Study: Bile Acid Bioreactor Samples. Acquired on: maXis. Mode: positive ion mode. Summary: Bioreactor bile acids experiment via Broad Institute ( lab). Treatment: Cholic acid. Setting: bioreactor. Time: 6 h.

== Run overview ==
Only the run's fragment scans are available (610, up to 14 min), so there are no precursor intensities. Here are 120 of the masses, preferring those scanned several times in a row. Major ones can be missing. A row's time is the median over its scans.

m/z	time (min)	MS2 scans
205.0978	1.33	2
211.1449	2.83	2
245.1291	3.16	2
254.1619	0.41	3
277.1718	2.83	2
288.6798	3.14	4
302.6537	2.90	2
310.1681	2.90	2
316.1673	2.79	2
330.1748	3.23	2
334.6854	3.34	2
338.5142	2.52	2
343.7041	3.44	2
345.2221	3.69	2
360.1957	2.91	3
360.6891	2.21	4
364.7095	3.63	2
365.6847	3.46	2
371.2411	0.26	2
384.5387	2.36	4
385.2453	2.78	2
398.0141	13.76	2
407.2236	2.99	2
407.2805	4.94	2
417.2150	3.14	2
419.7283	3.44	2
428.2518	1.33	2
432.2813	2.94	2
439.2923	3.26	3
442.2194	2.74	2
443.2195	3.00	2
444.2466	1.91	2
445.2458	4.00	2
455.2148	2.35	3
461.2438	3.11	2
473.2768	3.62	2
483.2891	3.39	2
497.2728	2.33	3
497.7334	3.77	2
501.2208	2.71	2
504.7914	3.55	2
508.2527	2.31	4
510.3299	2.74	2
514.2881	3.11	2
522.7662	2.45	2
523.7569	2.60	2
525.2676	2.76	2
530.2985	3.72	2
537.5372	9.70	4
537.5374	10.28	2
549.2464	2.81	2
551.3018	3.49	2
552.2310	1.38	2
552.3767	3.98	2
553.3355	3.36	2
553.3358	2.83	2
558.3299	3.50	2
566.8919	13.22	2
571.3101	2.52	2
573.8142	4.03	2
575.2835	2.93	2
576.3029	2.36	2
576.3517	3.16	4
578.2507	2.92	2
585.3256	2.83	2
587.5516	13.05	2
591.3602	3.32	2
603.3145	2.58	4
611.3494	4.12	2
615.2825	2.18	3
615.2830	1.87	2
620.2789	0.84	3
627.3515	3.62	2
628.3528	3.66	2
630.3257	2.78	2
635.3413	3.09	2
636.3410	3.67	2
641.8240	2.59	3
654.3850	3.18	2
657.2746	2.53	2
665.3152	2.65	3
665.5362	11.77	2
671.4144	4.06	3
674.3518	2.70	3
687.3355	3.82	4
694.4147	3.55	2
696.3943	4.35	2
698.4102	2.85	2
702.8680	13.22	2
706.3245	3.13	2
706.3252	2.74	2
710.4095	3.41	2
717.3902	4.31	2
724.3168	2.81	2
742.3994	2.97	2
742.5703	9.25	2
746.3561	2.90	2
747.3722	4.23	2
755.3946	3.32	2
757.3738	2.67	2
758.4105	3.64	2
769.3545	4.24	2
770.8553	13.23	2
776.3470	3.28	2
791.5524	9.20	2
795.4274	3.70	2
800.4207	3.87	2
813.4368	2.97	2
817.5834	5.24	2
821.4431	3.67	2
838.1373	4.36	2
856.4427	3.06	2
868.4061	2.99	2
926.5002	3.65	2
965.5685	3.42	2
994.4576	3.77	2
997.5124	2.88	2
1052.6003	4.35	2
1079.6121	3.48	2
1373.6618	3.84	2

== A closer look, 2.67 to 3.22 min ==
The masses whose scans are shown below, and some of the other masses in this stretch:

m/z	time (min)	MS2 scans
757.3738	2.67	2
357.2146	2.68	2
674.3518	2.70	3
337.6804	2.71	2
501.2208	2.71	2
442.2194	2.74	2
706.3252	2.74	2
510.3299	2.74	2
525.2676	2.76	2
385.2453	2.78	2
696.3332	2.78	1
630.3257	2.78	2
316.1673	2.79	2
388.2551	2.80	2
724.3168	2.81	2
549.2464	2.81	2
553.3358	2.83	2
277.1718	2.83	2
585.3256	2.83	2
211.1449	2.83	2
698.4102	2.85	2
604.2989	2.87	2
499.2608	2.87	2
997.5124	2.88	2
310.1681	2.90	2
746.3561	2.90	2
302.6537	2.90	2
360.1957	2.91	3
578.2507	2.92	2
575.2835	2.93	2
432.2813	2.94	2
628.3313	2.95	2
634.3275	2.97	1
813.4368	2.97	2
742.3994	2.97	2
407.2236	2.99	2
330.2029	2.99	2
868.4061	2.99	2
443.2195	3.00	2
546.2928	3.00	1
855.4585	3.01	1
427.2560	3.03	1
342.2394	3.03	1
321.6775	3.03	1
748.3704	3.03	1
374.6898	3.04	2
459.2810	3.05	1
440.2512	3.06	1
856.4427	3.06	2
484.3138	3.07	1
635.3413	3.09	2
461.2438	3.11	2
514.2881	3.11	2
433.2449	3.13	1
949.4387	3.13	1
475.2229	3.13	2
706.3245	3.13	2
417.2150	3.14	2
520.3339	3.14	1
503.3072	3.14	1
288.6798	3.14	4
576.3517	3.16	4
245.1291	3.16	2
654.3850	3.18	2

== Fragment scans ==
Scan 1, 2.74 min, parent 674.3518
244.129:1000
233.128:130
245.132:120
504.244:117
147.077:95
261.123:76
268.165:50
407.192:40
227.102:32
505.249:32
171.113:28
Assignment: Tentatively CC(N)C(=O)NC(C(=O)N1CCCC1C(=O)NC(Cc1ccc(O)cc1)C(=O)N1CCCC1C(=O)NC(CCC(N)=O)C(=O)O)C(C)C or a related isomer (C32H47N7O9, [M+H]+).
Peaks: 147.077 C5H11N2O3+ | 233.128 C13H17N2O2+ | 244.129 C10H18N3O4+ | 261.123 C14H17N2O3+ | 268.165 C13H22N3O3+ | 504.244 C24H34N5O7+

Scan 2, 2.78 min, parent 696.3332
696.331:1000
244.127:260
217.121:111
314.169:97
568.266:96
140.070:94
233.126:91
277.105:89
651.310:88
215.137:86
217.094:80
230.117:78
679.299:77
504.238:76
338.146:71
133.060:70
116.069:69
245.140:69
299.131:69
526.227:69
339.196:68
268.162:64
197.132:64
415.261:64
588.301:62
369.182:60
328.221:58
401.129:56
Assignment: Comes out with scan 1, and the two masses fit one molecule, C32H47N7O9, as [M+H]+ there and [M+Na]+ here. So this ion is probably C32H47N7NaO9+.
Peaks: 140.070 C7H10NO2+ | 197.132 C15H17+ | 215.137 C8H20N2NaO3+ | 217.094 C7H13N4O4+ | 217.121 C12H15N3O+• | 230.117 C14H16NO2+ | 233.126 C11H18N2NaO2+ | 245.140 C13H17N4O+ | 299.131 C7H19N6O7+ | 328.221 C14H31N3NaO4+ | 338.146 C14H20N5O5+ | 339.196 C23H26NNa+• | 651.310 C31H44N6NaO8+ (loss of CH3NO) | 696.331 C32H47N7NaO9+ (precursor)

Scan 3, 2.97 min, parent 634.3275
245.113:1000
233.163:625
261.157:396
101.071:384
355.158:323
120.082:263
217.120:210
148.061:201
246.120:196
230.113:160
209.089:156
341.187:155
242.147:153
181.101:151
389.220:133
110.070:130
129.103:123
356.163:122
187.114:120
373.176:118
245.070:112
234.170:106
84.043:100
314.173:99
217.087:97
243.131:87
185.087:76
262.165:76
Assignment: Low-mass fragments fit 148.061 C5H10NO4+, 101.071 C4H9N2O+.

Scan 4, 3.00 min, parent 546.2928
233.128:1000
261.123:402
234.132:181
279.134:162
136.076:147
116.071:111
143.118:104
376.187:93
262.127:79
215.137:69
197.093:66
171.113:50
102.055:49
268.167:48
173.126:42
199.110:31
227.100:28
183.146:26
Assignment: Tentatively CC(N)C(=O)NC(C(=O)N1CCCC1C(=O)NC(Cc1ccc(O)cc1)C(=O)N1CCCC1C(=O)O)C(C)C or a related isomer (C27H39N5O7, [M+H]+). Likely class: Polypeptides.
Peaks: 102.055 C4H8NO2+ | 116.071 C5H10NO2+ | 136.076 C8H10NO+ | 143.118 C7H15N2O+ | 171.113 C8H15N2O2+ | 233.128 C13H17N2O2+ | 261.123 C14H17N2O3+ | 279.134 C14H19N2O4+ | 376.187 C19H26N3O5+

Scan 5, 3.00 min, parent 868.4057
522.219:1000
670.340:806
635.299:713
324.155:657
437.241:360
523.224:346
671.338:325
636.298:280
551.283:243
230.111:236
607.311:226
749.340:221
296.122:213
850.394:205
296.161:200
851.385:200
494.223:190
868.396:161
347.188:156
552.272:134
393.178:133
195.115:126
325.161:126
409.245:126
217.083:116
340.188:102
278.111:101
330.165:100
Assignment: Best ion formula, uncertain: C37H58N9O15+.
Peaks: 217.083 C9H9N6O+ | 278.111 C9H12N9O2+ | 324.155 C15H22N3O5+ | 330.165 C14H24N3O6+ | 340.188 C17H22N7O+ | 347.188 C9H27N6O8+ | 635.299 C24H43N8O12+ | 850.394 C37H56N9O14+ (loss of H2O) | 868.396 C37H58N9O15+ (precursor)

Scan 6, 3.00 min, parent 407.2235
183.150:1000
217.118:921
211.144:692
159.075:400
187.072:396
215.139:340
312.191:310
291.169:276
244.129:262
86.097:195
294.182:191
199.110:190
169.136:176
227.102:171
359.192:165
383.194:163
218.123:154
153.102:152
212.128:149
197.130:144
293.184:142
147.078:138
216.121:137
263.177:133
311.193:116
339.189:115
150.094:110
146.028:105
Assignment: Low-mass fragments fit 153.102 C8H13N2O+, 86.097 C5H12N+. Possible markers: 86.097 (leucine or isoleucine immonium).

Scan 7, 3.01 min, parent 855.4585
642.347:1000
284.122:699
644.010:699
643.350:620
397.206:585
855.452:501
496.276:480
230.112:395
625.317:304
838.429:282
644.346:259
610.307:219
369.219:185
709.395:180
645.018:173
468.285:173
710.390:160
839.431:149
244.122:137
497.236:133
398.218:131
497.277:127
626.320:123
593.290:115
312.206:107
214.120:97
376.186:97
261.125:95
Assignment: Mass differences fit NH3 to 838.429.

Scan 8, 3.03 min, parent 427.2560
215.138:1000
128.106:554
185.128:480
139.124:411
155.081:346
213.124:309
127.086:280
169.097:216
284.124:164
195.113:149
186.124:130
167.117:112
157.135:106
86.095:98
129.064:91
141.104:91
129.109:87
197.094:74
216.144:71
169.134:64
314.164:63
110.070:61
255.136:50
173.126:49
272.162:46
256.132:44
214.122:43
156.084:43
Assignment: Low-mass fragments fit 169.134 C9H17N2O+, 169.097 C8H13N2O2+, 167.117 C9H15N2O+, 155.081 C7H11N2O2+, 127.086 C6H11N2O+. Ranked ion formulas (unconfirmed): C20H35N4O6+, score 0.10.

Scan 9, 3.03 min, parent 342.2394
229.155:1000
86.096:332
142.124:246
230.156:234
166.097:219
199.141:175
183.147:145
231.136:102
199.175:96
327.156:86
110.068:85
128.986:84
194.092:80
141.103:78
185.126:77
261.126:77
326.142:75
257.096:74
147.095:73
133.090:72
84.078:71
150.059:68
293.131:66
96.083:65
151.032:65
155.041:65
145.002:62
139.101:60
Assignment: C17H32N3O4+; most likely C17H31N3O4 as [M+H]+. No structure assigned. Likely class: Carboxylic acids and derivatives.
Peaks: 86.096 C5H12N+ | 141.103 C7H13N2O+ | 166.097 C8H12N3O+ | 229.155 C11H21N2O3+
Structure candidates for C17H31N3O4 [M+H]+, most likely first: 0.14 diprotin A, CCC(C)C(N)C(=O)N1CCCC1C(=O)NC(C(=O)O)C(C)CC | 0.05 Ile-Ile-Pro, CCC(C)C(N)C(=O)NC(C(=O)N1CCCC1C(=O)O)C(C)CC | 0.04 Ile-Leu-Pro, CCC(C)C(N)C(=O)NC(CC(C)C)C(=O)N1CCCC1C(=O)O | 0.03 Leu-Pro-Ile, CCC(C)C(NC(=O)C1CCCN1C(=O)C(N)CC(C)C)C(=O)O | 0.74 something else

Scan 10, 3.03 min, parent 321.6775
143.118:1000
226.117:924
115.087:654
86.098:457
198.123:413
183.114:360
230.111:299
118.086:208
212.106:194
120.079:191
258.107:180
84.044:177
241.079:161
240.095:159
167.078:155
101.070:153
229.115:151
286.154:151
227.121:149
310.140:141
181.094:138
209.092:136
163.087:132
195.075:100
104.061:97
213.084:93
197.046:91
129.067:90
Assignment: Low-mass fragments fit 118.086 C5H12NO2+, 115.087 C5H11N2O+, 84.044 C4H6NO+. Possible markers: 84.044 (glutamate or glutamine fragment).

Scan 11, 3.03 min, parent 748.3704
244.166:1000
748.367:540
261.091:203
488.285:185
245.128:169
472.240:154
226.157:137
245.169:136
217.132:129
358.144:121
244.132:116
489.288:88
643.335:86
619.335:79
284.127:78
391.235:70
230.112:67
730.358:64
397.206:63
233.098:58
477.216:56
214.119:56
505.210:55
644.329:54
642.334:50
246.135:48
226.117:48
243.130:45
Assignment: Likely CSCCC(NC(=O)C(N)CCC(=O)O)C(=O)N1CCCC1C(=O)NC(Cc1ccccc1)C(=O)N1CCCC1C(=O)NC(CCCCN)C(=O)O or a close isomer (C35H53N7O9S, [M+H]+). Likely class: Polypeptides.
Peaks: 214.119 C9H16N3O3+ | 217.132 C11H15N5+• | 243.130 C6H19N4O6+ | 244.166 C11H22N3O3+ | 245.128 C14H17N2O2+ | 246.135 C12H16N5O+ | 391.235 C20H31N4O4+ | 397.206 C22H29N4OS+ | 472.240 C20H34N5O8+ | 644.329 C32H46N5O9+ | 730.358 C35H52N7O8S+ (loss of H2O) | 748.367 C35H54N7O9S+ (precursor)

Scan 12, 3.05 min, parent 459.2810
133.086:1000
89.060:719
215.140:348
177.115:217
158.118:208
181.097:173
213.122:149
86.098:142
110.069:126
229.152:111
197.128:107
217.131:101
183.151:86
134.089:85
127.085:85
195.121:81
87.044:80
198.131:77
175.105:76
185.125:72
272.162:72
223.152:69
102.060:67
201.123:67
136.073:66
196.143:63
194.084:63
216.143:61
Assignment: Low-mass fragments fit 133.086 C6H13O3+, 87.044 C4H7O2+. Possible markers: 133.086 (polyethylene glycol unit).

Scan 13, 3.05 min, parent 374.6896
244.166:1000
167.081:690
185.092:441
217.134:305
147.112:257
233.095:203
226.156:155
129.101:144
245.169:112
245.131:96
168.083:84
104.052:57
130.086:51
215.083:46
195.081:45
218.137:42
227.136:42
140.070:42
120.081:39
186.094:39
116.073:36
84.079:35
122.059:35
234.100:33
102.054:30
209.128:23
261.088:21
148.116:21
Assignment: Low-mass fragments fit 167.081 C8H11N2O2+, 147.112 C6H15N2O2+, 130.086 C6H12NO2+.

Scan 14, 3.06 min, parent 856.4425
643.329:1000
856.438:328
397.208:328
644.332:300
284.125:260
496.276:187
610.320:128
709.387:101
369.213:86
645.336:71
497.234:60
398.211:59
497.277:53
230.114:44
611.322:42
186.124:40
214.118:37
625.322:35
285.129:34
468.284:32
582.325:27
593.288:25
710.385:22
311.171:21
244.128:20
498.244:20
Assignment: C37H62N9O14+; most likely C37H61N9O14 as [M+H]+. No structure assigned. Likely class: Carboxylic acids and derivatives.
Peaks: 186.124 C8H16N3O2+ | 369.213 C17H29N4O5+ | 643.329 C28H47N6O11+ | 856.438 C37H62N9O14+ (precursor)
Structure candidates for C37H61N9O14 [M+H]+, most likely first: 0.07 CCC(C)C(NC(=O)C(CCC(=O)O)NC(=O)CNC(=O)C1CCCN1C(=O)C(NC(=O)C(N)CC(N)=O)C(C)C)C(=O)NC(C(=O)NC(CCC(=O)O)C(=O)O)C(C)C (in silico) | 0.04 CC(C)CC(NC(=O)C(CCC(=O)O)NC(=O)CNC(=O)C1CCCN1C(=O)C(NC(=O)C(N)CC(N)=O)C(C)C)C(=O)NC(C(=O)NC(CCC(=O)O)C(=O)O)C(C)C (in silico) | 0.89 something else

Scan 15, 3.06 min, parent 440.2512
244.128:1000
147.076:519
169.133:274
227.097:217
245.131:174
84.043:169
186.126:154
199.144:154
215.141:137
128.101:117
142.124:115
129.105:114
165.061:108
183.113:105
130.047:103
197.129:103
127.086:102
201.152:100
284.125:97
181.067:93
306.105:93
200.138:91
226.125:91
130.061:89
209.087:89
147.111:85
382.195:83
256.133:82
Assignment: Low-mass fragments fit 147.076 C5H11N2O3+, 127.086 C6H11N2O+.

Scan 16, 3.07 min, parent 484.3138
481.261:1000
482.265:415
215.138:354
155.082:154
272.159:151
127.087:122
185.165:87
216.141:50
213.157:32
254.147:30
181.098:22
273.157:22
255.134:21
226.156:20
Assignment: C23H42N5O6+; most likely C23H41N5O6 as [M+H]+. No structure assigned. Some main peaks are unassigned, so the spectrum may be mixed.

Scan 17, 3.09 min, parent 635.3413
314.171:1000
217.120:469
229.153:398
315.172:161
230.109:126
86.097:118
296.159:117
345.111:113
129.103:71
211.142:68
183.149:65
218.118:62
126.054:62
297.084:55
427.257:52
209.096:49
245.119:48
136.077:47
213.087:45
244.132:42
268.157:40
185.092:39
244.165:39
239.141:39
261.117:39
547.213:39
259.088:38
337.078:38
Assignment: Best ion formula, uncertain: C30H47N6O9+.
Peaks: 86.097 C5H12N+ | 126.054 C6H8NO2+ | 129.103 C6H13N2O+ | 183.149 C10H19N2O+ | 209.096 C15H13O+ | 217.120 C10H13N6+ | 218.118 C13H16NO2+ | 296.159 C12H20N6O3+• | 297.084 C11H13N4O6+ | 314.171 C14H24N3O5+ | 345.111 C20H15N3O3+•

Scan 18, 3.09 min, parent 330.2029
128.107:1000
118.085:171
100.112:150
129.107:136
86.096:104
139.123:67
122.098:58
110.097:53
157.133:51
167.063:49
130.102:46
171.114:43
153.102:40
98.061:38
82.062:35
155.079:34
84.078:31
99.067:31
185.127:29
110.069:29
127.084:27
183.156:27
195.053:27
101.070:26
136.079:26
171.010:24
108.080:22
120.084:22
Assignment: Best ion formula, uncertain: C15H28N3O5+. The call may need more than this one scan.
Peaks: 86.096 C5H12N+ | 100.112 C6H14N+ | 110.097 C7H12N+ | 128.107 C7H14NO+ | 139.123 C8H15N2+ | 153.102 C8H13N2O+ | 157.133 C8H17N2O+ | 171.114 C8H15N2O2+
Structure candidates for C15H27N3O5 [M+H]+, most likely first: 0.19 Thr-Pro-Ile, CCC(C)C(NC(=O)C1CCCN1C(=O)C(N)C(C)O)C(=O)O | 0.04 Thr-Pro-Leu, CC(C)CC(NC(=O)C1CCCN1C(=O)C(N)C(C)O)C(=O)O | 0.77 something else

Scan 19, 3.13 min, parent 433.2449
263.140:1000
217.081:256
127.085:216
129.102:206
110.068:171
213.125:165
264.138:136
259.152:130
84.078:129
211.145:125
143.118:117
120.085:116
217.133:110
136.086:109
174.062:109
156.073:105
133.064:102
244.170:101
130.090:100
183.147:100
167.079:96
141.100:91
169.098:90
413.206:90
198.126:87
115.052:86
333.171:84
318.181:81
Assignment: Low-mass fragments fit 143.118 C7H15N2O+, 136.086 C7H10N3+, 129.102 C6H13N2O+.

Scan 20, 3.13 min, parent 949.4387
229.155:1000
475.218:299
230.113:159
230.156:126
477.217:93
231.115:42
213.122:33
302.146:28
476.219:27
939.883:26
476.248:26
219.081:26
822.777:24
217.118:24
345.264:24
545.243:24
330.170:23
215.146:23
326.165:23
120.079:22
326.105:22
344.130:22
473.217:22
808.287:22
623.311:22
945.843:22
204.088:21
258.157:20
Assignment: Best ion formula, uncertain: C40H69N8O14S2+.
Peaks: 229.155 C11H21N2O3+ | 230.113 C9H16N3O4+

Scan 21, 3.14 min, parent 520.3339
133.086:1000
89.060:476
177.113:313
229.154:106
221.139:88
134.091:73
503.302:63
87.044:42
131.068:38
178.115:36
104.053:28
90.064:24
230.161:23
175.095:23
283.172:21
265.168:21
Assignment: [M+NH4]+ of C22H46O12, probably undecaethylene glycol, OCCOCCOCCOCCOCCOCCOCCOCCOCCOCCOCCO. Likely class: Organooxygen compounds. A better scan would help confirm this.
Peaks: 87.044 C4H7O2+ | 89.060 C4H9O2+ | 133.086 C6H13O3+ | 221.139 C10H21O5+
Structure candidates for C22H46O12 [M+NH4]+, most likely first: 0.78 undecaethylene glycol, OCCOCCOCCOCCOCCOCCOCCOCCOCCOCCOCCO | 0.04 CCOC(O)COCCOCCOCCOCCOCCOCCOCCOCCOCCO | 0.18 something else

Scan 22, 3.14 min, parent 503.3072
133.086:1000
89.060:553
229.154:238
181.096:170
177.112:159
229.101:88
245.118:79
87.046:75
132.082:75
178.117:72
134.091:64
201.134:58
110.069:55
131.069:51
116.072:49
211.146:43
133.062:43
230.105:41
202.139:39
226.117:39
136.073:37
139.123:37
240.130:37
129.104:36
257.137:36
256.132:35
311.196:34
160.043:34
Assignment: Comes out with scan 21, and together they fit one molecule, C22H46O12, as [M+NH4]+ there and [M+H]+ here. [M+H]+ of C22H46O12, probably undecaethylene glycol, OCCOCCOCCOCCOCCOCCOCCOCCOCCOCCOCCO. Likely class: Organooxygen compounds.
Peaks: 89.060 C4H9O2+ | 133.086 C6H13O3+ | 177.112 C8H17O4+ | 229.101 C18H13+
Structure candidates for C22H46O12 [M+H]+, most likely first: 0.83 undecaethylene glycol, OCCOCCOCCOCCOCCOCCOCCOCCOCCOCCOCCO | 0.17 something else

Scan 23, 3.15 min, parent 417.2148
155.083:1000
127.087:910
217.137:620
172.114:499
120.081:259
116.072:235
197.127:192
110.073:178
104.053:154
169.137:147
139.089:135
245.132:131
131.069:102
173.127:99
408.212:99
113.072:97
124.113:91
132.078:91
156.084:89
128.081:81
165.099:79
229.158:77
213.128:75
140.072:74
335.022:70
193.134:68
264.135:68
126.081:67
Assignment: The ion is C21H29N4O5+. A better scan would help confirm this.

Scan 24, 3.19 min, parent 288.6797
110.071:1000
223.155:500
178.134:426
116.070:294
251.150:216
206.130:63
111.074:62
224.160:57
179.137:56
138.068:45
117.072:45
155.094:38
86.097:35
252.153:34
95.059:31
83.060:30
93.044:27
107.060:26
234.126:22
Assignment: Unknown.

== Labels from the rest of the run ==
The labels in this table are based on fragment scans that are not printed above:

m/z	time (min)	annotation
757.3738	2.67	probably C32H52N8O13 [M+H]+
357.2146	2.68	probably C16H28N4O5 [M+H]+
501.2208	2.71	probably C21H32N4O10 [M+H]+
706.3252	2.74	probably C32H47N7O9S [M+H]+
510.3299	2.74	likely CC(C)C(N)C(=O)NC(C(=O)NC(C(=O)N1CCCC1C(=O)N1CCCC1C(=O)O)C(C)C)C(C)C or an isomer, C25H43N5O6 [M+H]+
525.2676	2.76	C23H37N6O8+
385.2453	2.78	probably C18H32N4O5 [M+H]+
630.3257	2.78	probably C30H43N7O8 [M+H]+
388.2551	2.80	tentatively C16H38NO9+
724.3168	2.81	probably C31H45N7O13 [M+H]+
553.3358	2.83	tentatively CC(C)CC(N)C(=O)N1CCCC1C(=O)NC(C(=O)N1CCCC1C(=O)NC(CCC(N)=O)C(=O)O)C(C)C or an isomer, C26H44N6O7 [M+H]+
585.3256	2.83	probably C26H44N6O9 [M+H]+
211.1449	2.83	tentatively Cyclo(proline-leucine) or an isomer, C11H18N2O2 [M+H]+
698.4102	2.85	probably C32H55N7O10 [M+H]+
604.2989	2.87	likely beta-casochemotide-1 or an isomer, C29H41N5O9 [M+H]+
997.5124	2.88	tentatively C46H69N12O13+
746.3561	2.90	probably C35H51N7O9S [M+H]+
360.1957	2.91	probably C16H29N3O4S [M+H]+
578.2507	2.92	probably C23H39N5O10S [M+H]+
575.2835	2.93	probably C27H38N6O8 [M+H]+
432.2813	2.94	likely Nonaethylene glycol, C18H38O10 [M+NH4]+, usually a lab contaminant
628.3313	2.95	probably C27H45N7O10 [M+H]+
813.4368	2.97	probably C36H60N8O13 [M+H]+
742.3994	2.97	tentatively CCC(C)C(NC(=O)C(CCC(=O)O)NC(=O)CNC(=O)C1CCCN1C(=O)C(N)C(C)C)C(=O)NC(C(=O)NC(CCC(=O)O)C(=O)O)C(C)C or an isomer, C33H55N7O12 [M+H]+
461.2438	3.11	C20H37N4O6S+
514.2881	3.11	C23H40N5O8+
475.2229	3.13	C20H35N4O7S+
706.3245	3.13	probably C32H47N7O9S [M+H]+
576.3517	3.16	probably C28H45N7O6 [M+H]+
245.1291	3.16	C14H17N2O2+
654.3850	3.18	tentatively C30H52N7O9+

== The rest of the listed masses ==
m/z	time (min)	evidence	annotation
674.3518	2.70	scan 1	tentatively CC(N)C(=O)NC(C(=O)N1CCCC1C(=O)NC(Cc1ccc(O)cc1)C(=O)N1CCCC1C(=O)NC(CCC(N)=O)C(=O)O)C(C)C or an isomer, C32H47N7O9 [M+H]+
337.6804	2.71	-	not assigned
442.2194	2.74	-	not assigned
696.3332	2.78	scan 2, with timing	probably [M+Na]+ of the molecule that gives 674.3518 (C32H47N7O9)
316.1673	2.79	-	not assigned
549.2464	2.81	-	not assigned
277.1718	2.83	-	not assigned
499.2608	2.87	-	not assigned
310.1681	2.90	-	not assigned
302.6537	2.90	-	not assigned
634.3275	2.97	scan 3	not assigned
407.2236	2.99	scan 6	not assigned
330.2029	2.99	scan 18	tentatively C15H28N3O5+
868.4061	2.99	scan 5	tentatively C37H58N9O15+
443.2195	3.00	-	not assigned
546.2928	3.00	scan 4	tentatively CC(N)C(=O)NC(C(=O)N1CCCC1C(=O)NC(Cc1ccc(O)cc1)C(=O)N1CCCC1C(=O)O)C(C)C or an isomer, C27H39N5O7 [M+H]+
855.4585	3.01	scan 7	not assigned
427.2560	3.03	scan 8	not assigned
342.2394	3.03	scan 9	probably C17H31N3O4 [M+H]+
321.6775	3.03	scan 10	not assigned
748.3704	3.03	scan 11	likely CSCCC(NC(=O)C(N)CCC(=O)O)C(=O)N1CCCC1C(=O)NC(Cc1ccccc1)C(=O)N1CCCC1C(=O)NC(CCCCN)C(=O)O or an isomer, C35H53N7O9S [M+H]+
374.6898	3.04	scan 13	not assigned
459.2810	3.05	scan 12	not assigned
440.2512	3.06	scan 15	not assigned
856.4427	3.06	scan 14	probably C37H61N9O14 [M+H]+
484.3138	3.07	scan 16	probably C23H41N5O6 [M+H]+ (the spectrum may be mixed)
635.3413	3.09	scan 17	tentatively C30H47N6O9+
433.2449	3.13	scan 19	not assigned
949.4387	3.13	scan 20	tentatively C40H69N8O14S2+
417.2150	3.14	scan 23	probably C21H29N4O5+
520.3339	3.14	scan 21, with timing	probably [M+NH4]+ of the molecule that gives 503.3072 (likely undecaethylene glycol), usually a lab contaminant
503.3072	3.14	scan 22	likely undecaethylene glycol, C22H46O12 [M+H]+, usually a lab contaminant
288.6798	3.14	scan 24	not assigned

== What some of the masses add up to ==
- At 2.70 min, 2 masses probably come from one molecule, tentatively CC(N)C(=O)NC(C(=O)N1CCCC1C(=O)NC(Cc1ccc(O)cc1)C(=O)N1CCCC1C(=O)NC(CCC(N)=O)C(=O)O)C(C)C or an isomer (C32H47N7O9): 674.3518 [M+H]+ and 696.3332 [M+Na]+.
- At 3.14 min, 2 masses probably come from one molecule, likely undecaethylene glycol (C22H46O12), usually a lab contaminant: 503.3072 [M+H]+ and 520.3339 [M+NH4]+.